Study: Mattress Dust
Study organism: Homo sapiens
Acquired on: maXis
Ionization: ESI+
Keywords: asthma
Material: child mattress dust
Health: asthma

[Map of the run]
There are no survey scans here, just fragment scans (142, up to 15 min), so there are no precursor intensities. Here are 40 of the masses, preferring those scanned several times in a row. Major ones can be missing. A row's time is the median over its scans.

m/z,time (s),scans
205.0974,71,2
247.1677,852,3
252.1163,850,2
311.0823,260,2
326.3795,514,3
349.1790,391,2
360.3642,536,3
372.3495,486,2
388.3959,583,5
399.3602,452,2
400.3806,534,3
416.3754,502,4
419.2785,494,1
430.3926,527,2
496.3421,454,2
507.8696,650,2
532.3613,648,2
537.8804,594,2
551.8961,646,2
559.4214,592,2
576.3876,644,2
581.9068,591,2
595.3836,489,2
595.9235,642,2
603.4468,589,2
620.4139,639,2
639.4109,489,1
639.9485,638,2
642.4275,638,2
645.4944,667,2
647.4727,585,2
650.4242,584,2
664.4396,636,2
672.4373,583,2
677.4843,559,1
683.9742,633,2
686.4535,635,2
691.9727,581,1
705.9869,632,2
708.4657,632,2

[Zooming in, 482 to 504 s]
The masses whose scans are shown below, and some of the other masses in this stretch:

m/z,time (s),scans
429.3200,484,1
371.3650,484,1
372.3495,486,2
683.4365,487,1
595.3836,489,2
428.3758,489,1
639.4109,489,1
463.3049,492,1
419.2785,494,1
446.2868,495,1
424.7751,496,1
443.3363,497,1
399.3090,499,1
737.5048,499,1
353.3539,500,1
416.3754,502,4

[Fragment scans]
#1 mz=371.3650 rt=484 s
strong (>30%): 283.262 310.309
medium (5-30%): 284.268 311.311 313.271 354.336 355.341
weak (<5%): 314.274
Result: C22H47N2O2+; most likely C22H46N2O2 as [M+H]+. No structure assigned. (p = 0.98).
Peaks: 354.336: C22H44NO2+ (NH3 lost); 310.309: C20H40NO+ (C2H7NO lost); 283.262: C18H35O2+ (C4H12N2 lost)

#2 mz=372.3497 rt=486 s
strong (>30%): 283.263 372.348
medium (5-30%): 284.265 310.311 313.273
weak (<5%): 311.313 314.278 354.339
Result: C22H46NO3+; most likely C22H45NO3 as [M+H]+. No structure assigned. (p = 0.81).
Peaks: 372.348: C22H46NO3+ (precursor); 313.273: C19H37O3+ (C3H9N lost); 310.311: C20H40NO+ (C2H6O2 lost); 283.263: C18H35O2+ (C4H11NO lost)
Possible structures for C22H46NO3 [M]+ (probability): 2-hexadecanoyloxyethyl-(2-hydroxyethyl)-dimethylazanium, CCCCCCCCCCCCCCCC(=O)OCC[N+](C)(C)CCO 0.11; not listed 0.89

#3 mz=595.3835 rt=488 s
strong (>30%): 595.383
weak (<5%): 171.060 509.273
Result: Best ion formula, uncertain: C33H55O9+. This scan alone may not settle the call. (p = 0.84).
Peaks: 595.383: C33H55O9+ (precursor); 509.273: C27H41O9+ (C6H14 lost)
Possible structures for C33H54O9 [M+H]+ (probability): CC(C)CCC(O)C(C)C1C(OC2OC(CO)C(O)C(O)C2O)CC2C3CC=C4CC(O)CCC4(C)C3CC(=O)C21C 0.16; not listed 0.84

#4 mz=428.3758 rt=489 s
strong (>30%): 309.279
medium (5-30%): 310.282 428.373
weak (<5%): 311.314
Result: Tentatively CCCCCCCCC=CCCCCCCCC(=O)OCC[N+](C)(CCO)CCO or a related isomer (C25H50NO4, [M]+). (p = 0.59).
Peaks: 428.373: C25H50NO4+ (precursor); 309.279: C20H37O2+ (C5H13NO2 lost)

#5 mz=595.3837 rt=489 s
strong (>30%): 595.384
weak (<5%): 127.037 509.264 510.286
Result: Best ion formula, uncertain: C33H55O9+. This scan alone may not settle the call.

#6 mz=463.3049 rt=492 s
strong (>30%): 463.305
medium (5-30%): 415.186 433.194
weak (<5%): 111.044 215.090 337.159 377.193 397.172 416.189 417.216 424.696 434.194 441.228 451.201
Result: Best ion formula, uncertain: C25H44NaO6+. Another ion of the same compound would help confirm this.

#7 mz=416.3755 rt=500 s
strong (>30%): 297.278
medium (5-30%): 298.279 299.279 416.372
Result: Best ion formula, uncertain: C24H50NO4+. (p = 0.75).
Peaks: 416.372: C24H50NO4+ (precursor); 297.278: C19H37O2+ (C5H13NO2 lost)
Possible structures for C24H50NO4 [M]+ (probability): CCCCCCCCCCCCCCCCC(=O)OCC[N+](C)(CCO)CCO (in silico) 0.11; not listed 0.89

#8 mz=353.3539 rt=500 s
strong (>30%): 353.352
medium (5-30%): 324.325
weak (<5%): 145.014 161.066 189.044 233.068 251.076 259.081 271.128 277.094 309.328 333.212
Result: Best ion formula, uncertain: C22H45N2O+. This scan alone may not settle the call.

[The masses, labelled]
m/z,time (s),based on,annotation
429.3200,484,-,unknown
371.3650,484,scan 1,probably C22H46N2O2 [M+H]+
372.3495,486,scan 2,probably C22H45NO3 [M+H]+
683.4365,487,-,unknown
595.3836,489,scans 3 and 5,tentatively C33H55O9+
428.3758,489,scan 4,"tentatively CCCCCCCCC=CCCCCCCCC(=O)OCC[N+](C)(CCO)CCO or an isomer, C25H50NO4 [M]+, usually a lab contaminant"
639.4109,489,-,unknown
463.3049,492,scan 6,tentatively C25H44NaO6+
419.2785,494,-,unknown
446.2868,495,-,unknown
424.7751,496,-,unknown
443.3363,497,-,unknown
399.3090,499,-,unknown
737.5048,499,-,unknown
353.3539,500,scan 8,tentatively C22H45N2O+
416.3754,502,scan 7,tentatively C24H50NO4+